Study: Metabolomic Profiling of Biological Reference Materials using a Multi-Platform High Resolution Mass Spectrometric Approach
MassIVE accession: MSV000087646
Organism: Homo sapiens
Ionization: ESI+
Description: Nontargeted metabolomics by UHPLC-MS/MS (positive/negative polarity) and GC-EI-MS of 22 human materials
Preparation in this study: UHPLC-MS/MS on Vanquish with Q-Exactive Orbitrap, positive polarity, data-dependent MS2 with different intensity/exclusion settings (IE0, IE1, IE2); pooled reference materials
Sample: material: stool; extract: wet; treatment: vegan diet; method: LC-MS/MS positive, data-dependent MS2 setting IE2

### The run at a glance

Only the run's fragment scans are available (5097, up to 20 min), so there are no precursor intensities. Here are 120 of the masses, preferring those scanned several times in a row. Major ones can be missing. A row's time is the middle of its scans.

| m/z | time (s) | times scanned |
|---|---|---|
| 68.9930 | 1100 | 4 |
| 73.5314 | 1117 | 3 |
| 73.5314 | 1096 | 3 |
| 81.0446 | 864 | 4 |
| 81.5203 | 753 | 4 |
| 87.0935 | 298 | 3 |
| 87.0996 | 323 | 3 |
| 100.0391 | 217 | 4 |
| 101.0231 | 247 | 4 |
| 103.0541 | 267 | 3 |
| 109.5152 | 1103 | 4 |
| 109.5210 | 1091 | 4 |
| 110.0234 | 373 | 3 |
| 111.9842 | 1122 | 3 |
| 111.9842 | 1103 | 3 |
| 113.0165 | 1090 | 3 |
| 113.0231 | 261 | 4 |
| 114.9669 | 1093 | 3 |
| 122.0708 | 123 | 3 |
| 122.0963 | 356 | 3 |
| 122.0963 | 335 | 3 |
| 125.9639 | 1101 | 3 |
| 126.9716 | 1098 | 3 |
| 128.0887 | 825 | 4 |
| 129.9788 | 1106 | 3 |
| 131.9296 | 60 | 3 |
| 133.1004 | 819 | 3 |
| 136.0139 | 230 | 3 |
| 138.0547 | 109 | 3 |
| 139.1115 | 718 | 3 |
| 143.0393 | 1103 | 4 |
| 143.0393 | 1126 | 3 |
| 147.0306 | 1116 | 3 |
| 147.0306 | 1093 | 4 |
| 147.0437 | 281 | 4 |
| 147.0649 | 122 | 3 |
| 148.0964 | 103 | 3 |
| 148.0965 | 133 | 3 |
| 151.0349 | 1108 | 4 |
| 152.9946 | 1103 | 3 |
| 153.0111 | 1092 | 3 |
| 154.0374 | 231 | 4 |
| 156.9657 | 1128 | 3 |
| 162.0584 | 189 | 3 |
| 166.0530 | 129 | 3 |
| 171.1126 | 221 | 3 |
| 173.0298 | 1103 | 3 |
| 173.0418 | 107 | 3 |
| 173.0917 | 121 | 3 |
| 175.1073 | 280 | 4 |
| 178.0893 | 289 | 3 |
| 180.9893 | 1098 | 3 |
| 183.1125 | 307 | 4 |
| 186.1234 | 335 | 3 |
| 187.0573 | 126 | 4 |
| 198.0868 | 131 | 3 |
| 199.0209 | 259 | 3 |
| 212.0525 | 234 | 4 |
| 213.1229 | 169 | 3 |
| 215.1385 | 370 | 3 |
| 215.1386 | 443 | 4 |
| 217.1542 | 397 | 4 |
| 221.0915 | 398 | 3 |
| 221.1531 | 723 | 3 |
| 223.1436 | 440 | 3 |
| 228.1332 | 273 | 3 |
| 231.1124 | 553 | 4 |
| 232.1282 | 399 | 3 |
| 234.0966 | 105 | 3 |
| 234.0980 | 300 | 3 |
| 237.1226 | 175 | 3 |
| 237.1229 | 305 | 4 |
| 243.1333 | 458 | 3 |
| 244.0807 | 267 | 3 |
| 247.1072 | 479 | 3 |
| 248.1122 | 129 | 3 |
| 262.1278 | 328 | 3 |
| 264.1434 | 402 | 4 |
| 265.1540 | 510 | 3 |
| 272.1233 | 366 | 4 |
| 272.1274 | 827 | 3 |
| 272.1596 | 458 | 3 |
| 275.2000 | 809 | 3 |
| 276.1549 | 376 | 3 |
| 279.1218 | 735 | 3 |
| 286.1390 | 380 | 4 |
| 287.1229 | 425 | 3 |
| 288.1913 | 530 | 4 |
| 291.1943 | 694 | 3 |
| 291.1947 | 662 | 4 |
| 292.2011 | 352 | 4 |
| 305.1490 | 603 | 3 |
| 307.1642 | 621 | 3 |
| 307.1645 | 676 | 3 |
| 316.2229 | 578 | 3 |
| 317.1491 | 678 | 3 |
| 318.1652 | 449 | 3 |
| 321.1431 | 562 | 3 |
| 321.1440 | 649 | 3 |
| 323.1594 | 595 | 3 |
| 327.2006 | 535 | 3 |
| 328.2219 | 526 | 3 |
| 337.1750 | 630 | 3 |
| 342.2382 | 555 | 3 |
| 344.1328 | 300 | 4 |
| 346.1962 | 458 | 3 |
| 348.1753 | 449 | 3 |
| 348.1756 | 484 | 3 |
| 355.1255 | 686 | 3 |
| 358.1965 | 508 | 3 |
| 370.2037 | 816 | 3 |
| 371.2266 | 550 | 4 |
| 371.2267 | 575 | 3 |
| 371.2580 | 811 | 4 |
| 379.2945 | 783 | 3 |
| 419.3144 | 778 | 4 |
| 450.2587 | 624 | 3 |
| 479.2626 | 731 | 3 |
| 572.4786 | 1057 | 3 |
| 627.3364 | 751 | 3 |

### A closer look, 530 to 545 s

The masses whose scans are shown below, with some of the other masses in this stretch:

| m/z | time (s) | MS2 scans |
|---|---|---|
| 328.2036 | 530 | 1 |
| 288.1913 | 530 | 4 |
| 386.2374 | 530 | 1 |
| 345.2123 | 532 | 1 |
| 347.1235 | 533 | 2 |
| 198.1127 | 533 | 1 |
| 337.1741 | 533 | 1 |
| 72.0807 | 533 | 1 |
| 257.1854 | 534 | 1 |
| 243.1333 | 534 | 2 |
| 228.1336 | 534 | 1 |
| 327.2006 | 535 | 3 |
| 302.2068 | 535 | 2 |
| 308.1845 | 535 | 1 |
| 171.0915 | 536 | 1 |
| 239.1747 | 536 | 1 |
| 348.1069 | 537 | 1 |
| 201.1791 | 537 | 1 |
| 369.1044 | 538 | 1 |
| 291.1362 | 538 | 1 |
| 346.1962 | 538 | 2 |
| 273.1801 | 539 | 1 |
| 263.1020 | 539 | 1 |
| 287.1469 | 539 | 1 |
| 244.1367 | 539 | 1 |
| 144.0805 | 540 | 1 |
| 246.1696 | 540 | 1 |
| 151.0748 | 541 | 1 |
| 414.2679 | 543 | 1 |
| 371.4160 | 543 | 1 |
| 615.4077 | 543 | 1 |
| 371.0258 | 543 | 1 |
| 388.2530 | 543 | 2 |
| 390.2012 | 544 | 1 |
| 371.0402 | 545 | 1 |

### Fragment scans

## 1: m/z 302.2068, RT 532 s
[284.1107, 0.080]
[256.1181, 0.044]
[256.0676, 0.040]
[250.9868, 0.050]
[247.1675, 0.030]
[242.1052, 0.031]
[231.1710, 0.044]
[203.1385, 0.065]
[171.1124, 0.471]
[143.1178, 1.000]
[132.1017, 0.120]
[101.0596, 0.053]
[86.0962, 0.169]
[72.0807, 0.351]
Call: C14H28N3O4+; most likely C14H27N3O4 as [M+H]+. No structure assigned.
Peaks: m/z 72.0807 C4H10N+; m/z 86.0962 C5H12N+; m/z 101.0596 C5H9O2+; m/z 132.1017 C6H14NO2+; m/z 143.1178 C7H15N2O+; m/z 171.1124 C8H15N2O2+; m/z 203.1385 C9H19N2O3+ loss of C5H9NO; m/z 231.1710 C11H23N2O3+ loss of C3H5NO
Candidates for C14H27N3O4 [M+H]+, with the chance of each: Ala-Val-Ile, CCC(C)C(NC(=O)C(NC(=O)C(C)N)C(C)C)C(=O)O 17%; Ala-Val-Leu, CC(C)CC(NC(=O)C(NC(=O)C(C)N)C(C)C)C(=O)O 12%; none of these 71%

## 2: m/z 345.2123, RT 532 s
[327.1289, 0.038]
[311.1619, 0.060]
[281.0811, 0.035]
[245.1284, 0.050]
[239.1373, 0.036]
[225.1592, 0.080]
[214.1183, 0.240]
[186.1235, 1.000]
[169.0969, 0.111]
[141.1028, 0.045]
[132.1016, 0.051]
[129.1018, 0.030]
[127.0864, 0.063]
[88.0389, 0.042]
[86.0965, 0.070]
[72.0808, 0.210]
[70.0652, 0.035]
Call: C15H29N4O5+; most likely C15H28N4O5 as [M+H]+. No structure assigned.
Peaks: m/z 72.0808 C4H10N+; m/z 86.0965 C5H12N+; m/z 88.0389 C3H6NO2+; m/z 127.0864 C6H11N2O+; m/z 132.1016 C6H14NO2+; m/z 141.1028 C7H13N2O+; m/z 169.0969 C8H13N2O2+; m/z 186.1235 C8H16N3O2+; m/z 214.1183 C9H16N3O3+; m/z 225.1592 C12H21N2O2+; m/z 245.1284 C14H17N2O2+
Candidates for C15H28N4O5 [M+H]+, with the chance of each: Asn-Val-Ile, CCC(C)C(NC(=O)C(NC(=O)C(N)CC(N)=O)C(C)C)C(=O)O 11%; Asn-Val-Leu, CC(C)CC(NC(=O)C(NC(=O)C(N)CC(N)=O)C(C)C)C(=O)O 5%; none of these 84%

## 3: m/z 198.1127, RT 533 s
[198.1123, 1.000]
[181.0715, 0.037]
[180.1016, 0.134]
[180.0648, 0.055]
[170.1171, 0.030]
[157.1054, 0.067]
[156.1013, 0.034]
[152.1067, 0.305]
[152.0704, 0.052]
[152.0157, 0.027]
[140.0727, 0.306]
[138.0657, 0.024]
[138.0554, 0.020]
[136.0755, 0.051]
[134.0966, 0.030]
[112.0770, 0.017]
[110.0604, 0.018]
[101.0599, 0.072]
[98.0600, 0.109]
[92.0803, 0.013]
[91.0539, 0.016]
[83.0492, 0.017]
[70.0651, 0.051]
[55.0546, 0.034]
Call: C10H16NO3+; most likely C10H15NO3 as [M+H]+. No structure assigned.
Peaks: m/z 55.0546 C4H7+; m/z 70.0651 C4H8N+; m/z 83.0492 C5H7O+; m/z 91.0539 C7H7+; m/z 98.0600 C5H8NO+; m/z 101.0599 C5H9O2+ loss of C5H7NO; m/z 110.0604 C6H8NO+ loss of C4H8O2; m/z 134.0966 C9H12N+ loss of CH2O2 + H2O; m/z 136.0755 C8H10NO+ loss of C2H6O2; m/z 138.0554 C7H8NO2+ loss of C3H8O; m/z 152.0704 C8H10NO2+ loss of C2H6O; m/z 152.1067 C9H14NO+ loss of CH2O2; m/z 156.1013 C8H14NO2+ loss of C2H2O; m/z 170.1171 C9H16NO2+ loss of CO; m/z 180.1016 C10H14NO2+ loss of H2O; m/z 198.1123 precursor

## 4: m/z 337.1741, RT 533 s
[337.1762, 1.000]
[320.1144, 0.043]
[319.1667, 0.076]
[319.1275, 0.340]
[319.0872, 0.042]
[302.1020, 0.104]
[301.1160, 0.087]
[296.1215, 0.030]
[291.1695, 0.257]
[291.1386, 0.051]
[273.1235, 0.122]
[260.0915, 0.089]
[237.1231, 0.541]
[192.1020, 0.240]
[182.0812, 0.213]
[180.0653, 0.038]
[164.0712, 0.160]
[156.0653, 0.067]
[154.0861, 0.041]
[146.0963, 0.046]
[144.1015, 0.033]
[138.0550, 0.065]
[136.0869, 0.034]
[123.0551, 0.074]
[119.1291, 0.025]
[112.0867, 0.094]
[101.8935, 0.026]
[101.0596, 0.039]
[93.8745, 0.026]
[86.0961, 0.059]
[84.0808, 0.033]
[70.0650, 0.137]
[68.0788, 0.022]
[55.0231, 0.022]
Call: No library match. Formula: undetermined. Losses from the precursor: CH2O2 to 291.1695. Low-mass fragments fit 156.0653 C7H10NO3+, 154.0861 C8H12NO2+, 146.0963 C10H12N+, 144.1015 C7H14NO2+, 138.0550 C7H8NO2+, 136.0869 C7H10N3+, 123.0551 C6H7N2O+, 112.0867 C5H10N3+, 101.0596 C5H9O2+, 86.0961 C5H12N+, 84.0808 C5H10N+, 70.0650 C4H8N+.

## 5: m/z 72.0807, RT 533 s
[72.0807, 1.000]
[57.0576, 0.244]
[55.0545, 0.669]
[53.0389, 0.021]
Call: C4H10N+; most likely C4H9N as [M+H]+. No structure assigned.
Peaks: m/z 55.0545 C4H7+ loss of NH3; m/z 72.0807 precursor
Candidates, with the chance of each: Pyrrolidine, C1CCNC1 as [M+H]+ 38%; 1-amino-2-methylpropan-2-ol, CC(C)(O)CN as [M+H-H2O]+ 5%; none of these 57%

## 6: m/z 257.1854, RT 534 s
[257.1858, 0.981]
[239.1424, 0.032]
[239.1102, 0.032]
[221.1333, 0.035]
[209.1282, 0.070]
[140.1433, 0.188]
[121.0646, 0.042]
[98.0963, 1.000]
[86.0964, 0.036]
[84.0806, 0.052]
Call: C13H25N2O3+; most likely C13H24N2O3 as [M+H]+. No structure assigned. Likely class: Carboxylic acids and derivatives.
Peaks: m/z 84.0806 C5H10N+; m/z 98.0963 C6H12N+; m/z 121.0646 C8H9O+; m/z 140.1433 C9H18N+; m/z 209.1282 C11H17N2O2+; m/z 257.1858 precursor

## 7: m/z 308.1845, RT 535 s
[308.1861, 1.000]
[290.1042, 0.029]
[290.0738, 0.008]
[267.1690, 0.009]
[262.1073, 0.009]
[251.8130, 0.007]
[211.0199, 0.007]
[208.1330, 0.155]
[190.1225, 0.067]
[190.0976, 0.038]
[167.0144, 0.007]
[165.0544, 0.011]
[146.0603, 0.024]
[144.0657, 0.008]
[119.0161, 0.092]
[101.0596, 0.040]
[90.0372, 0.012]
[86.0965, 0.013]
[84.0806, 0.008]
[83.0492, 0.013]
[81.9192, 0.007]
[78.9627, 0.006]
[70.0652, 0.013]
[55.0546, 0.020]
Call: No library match. Formula: undetermined. Low-mass fragments fit 144.0657 C6H10NO3+, 101.0596 C5H9O2+, 86.0965 C5H12N+, 84.0806 C5H10N+, 83.0492 C5H7O+, 70.0652 C4H8N+, 55.0546 C4H7+.

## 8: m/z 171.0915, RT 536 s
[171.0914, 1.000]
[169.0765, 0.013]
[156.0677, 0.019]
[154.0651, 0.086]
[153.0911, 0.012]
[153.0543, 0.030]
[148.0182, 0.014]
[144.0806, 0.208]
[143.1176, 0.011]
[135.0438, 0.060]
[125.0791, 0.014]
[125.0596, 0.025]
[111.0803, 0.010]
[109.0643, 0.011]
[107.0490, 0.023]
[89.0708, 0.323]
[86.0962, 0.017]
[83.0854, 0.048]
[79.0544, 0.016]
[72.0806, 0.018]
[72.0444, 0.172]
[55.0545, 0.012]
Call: Best ion formula, uncertain: C11H11N2+. The call may need more than this one scan.

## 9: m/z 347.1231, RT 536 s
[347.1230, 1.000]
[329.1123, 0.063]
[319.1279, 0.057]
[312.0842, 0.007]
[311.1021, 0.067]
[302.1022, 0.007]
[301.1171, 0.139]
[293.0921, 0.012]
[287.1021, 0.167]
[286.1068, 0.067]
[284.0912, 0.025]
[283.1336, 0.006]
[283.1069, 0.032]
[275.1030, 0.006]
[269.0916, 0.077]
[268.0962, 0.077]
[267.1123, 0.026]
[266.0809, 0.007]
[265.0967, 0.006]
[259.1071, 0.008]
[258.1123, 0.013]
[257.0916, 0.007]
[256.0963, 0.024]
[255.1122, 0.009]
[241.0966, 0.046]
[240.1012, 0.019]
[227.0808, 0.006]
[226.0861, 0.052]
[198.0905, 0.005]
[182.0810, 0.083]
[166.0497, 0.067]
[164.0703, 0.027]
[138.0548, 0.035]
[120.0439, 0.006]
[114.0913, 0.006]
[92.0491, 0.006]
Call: C17H19N2O6+; most likely C17H18N2O6 as [M+H]+. No structure assigned.
Peaks: m/z 138.0548 C7H8NO2+; m/z 164.0703 C9H10NO2+; m/z 166.0497 C8H8NO3+; m/z 182.0810 C9H12NO3+; m/z 226.0861 C14H12NO2+; m/z 240.1012 C15H14NO2+; m/z 241.0966 C14H13N2O2+; m/z 255.1122 C15H15N2O2+ loss of C2H4O4; m/z 256.0963 C15H14NO3+ loss of C2H5NO3; m/z 257.0916 C14H13N2O3+ loss of C3H6O3; m/z 258.1123 C15H16NO3+ loss of C2H3NO3; m/z 259.1071 C14H15N2O3+ loss of C3H4O3; m/z 266.0809 C16H12NO3+; m/z 267.1123 C16H15N2O2+ loss of CH4O4; m/z 268.0962 C16H14NO3+ loss of CH5NO3; m/z 269.0916 C15H13N2O3+ loss of C2H6O3; m/z 283.1069 C16H15N2O3+ loss of CH2O2 + H2O; m/z 284.0912 C16H14NO4+ loss of CH5NO2; m/z 286.1068 C16H16NO4+ loss of CH3NO2; m/z 287.1021 C15H15N2O4+ loss of C2H4O2; m/z 293.0921 C17H13N2O3+ loss of 3 H2O; m/z 301.1171 C16H17N2O4+ loss of CH2O2; m/z 302.1022 C16H16NO5+ loss of CH3NO; m/z 311.1021 C17H15N2O4+ loss of 2 H2O; m/z 319.1279 C16H19N2O5+ loss of CO; m/z 329.1123 C17H17N2O5+ loss of H2O; m/z 347.1230 precursor

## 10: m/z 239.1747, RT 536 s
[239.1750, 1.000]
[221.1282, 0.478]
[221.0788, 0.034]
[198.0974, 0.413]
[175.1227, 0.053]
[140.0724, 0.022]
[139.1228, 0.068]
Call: Composition C13H23N2O2+; not identified further. This ion alone may not settle the call.

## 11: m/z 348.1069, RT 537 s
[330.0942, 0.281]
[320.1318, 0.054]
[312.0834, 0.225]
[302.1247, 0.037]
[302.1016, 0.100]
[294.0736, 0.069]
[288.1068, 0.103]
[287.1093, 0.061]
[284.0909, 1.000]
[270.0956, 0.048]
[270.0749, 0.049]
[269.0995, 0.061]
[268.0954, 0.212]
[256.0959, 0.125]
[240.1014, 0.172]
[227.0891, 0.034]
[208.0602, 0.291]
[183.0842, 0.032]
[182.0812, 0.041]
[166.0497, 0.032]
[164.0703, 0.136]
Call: C17H18NO7+; most likely C17H17NO7 as [M+H]+. No structure assigned.
Peaks: m/z 164.0703 C9H10NO2+; m/z 182.0812 C9H12NO3+; m/z 208.0602 C10H10NO4+; m/z 240.1014 C15H14NO2+; m/z 256.0959 C15H14NO3+ loss of C2H4O4; m/z 268.0954 C16H14NO3+ loss of CH4O4; m/z 270.0749 C15H12NO4+ loss of C2H6O3; m/z 284.0909 C16H14NO4+ loss of CH2O2 + H2O; m/z 302.1016 C16H16NO5+ loss of CH2O2

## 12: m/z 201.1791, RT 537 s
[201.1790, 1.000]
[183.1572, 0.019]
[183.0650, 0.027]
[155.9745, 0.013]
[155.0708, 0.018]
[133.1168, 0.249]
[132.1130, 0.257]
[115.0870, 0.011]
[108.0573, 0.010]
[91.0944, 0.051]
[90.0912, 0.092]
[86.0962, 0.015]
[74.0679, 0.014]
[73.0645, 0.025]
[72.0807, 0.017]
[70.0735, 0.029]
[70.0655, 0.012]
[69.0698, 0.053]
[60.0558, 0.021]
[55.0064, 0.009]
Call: C10H22N3O+; most likely C10H21N3O as [M+H]+. No structure assigned. The selected precursor is its M+1 isotope peak.

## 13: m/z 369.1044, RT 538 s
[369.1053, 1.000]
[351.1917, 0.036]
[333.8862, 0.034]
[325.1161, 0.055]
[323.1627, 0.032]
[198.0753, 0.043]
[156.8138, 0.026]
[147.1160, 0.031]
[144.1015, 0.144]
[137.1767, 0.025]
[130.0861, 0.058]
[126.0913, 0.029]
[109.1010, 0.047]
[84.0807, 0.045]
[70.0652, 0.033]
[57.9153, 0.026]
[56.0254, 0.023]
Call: Comes out with scan 9, and together they fit one molecule, C17H18N2O6, as [M+H]+ there and [M+Na]+ here. The ion is then C17H18N2NaO6+.
Peaks: m/z 70.0652 C4H8N+; m/z 84.0807 C5H10N+; m/z 109.1010 C8H13+; m/z 126.0913 C7H12NO+; m/z 130.0861 C6H12NO2+; m/z 144.1015 C7H14NO2+; m/z 147.1160 C11H15+; m/z 198.0753 C9H12NO4+; m/z 325.1161 C16H18N2NaO4+ loss of CO2; m/z 369.1053 precursor

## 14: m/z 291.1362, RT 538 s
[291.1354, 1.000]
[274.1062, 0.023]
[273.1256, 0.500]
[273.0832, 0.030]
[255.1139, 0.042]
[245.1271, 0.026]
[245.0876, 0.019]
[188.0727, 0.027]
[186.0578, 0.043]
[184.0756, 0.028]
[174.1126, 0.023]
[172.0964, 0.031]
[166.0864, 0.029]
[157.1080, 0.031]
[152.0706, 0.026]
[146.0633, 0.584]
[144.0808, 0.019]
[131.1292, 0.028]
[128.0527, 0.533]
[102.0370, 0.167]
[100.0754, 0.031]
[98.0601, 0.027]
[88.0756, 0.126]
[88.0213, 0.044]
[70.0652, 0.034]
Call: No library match. Candidate ion formulas, none certain: C12H23N2O4S+ 0.68. If right, neutral C12H22N2O4S, [M+H]+. Under C12H23N2O4S+: assigned ions: 273.1256 C12H21N2O3S+, 188.0727 C8H14NO2S+, 186.0578 C8H12NO2S+, 172.0964 C8H14NO3+, 166.0864 C9H12NO2+, 152.0706 C8H10NO2+, 146.0633 C6H12NOS+, 128.0527 C6H10NS+, 102.0370 C4H8NS+, 100.0754 C5H10NO+, 98.0601 C5H8NO+, 88.0756 C4H10NO+, 88.0213 C3H6NS+, 70.0652 C4H8N+. Losses from the precursor: H2O to 273.1256.

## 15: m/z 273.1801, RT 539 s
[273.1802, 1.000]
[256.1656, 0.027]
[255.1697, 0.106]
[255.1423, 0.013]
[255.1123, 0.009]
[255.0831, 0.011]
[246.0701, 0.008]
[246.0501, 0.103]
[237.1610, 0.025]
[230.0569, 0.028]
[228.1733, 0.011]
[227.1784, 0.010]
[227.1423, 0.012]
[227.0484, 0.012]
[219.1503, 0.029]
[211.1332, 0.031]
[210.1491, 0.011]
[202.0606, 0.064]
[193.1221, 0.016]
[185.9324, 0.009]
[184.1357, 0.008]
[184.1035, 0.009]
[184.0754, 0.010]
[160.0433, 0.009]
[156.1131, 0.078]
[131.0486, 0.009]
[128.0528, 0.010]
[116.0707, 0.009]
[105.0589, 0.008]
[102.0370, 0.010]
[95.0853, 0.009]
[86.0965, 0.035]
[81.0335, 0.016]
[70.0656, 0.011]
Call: Best ion formula, uncertain: C13H25N2O4+.

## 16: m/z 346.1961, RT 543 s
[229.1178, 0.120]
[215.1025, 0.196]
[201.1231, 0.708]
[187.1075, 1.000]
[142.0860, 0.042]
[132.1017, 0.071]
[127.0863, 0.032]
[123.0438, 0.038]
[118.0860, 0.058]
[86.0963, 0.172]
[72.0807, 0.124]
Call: C15H28N3O6+; most likely C15H27N3O6 as [M+H]+. No structure assigned.
Peaks: m/z 72.0807 C4H10N+; m/z 86.0963 C5H12N+; m/z 118.0860 C5H12NO2+; m/z 132.1017 C6H14NO2+; m/z 142.0860 C7H12NO2+; m/z 187.1075 C8H15N2O3+; m/z 201.1231 C9H17N2O3+; m/z 215.1025 C9H15N2O4+; m/z 229.1178 C10H17N2O4+
Candidates for C15H27N3O6 [M+H]+, with the chance of each: Val-Asp-Ile, CCC(C)C(NC(=O)C(CC(=O)O)NC(=O)C(N)C(C)C)C(=O)O 9%; Val-Asp-Leu, CC(C)CC(NC(=O)C(CC(=O)O)NC(=O)C(N)C(C)C)C(=O)O 7%; none of these 84%

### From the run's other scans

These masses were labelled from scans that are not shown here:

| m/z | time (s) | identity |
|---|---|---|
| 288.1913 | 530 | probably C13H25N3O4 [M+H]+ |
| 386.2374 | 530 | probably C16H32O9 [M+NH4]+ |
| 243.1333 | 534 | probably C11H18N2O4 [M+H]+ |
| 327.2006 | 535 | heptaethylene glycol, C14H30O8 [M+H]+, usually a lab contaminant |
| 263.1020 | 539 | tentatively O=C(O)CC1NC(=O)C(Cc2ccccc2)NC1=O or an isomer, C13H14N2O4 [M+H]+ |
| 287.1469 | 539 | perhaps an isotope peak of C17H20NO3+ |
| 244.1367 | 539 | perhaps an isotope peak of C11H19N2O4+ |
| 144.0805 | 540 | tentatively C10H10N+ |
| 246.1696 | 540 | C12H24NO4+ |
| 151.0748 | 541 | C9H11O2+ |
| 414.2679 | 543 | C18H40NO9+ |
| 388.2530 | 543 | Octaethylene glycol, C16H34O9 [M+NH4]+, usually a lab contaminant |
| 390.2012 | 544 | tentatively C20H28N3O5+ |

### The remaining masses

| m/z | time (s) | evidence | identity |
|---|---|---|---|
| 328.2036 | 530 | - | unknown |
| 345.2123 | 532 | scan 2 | probably C15H28N4O5 [M+H]+ |
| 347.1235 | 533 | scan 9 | probably C17H18N2O6 [M+H]+ |
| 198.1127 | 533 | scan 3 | probably C10H15NO3 [M+H]+ |
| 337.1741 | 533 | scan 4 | unknown |
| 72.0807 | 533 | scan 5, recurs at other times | probably C4H9N [M+H]+ (perhaps background, or a peak's tail) |
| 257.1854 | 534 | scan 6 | probably C13H24N2O3 [M+H]+ |
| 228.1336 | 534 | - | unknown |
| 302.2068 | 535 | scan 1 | probably C14H27N3O4 [M+H]+ |
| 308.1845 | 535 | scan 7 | unknown |
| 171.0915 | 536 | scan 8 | tentatively C11H11N2+ |
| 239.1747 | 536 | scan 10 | probably C13H23N2O2+ |
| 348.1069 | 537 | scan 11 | probably C17H17NO7 [M+H]+ |
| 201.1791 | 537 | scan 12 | perhaps an isotope peak of C10H22N3O+ |
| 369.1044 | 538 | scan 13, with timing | probably [M+Na]+ of the molecule that gives 347.1235 (C17H18N2O6) |
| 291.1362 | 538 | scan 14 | unknown |
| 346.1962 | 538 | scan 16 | probably C15H27N3O6 [M+H]+ |
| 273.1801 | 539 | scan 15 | tentatively C13H25N2O4+ |
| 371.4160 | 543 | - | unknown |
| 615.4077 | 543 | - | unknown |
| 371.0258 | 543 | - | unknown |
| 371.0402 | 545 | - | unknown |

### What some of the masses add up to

- At 533 s, 2 masses probably come from one molecule, C17H18N2O6: 347.1235 [M+H]+ and 369.1044 [M+Na]+.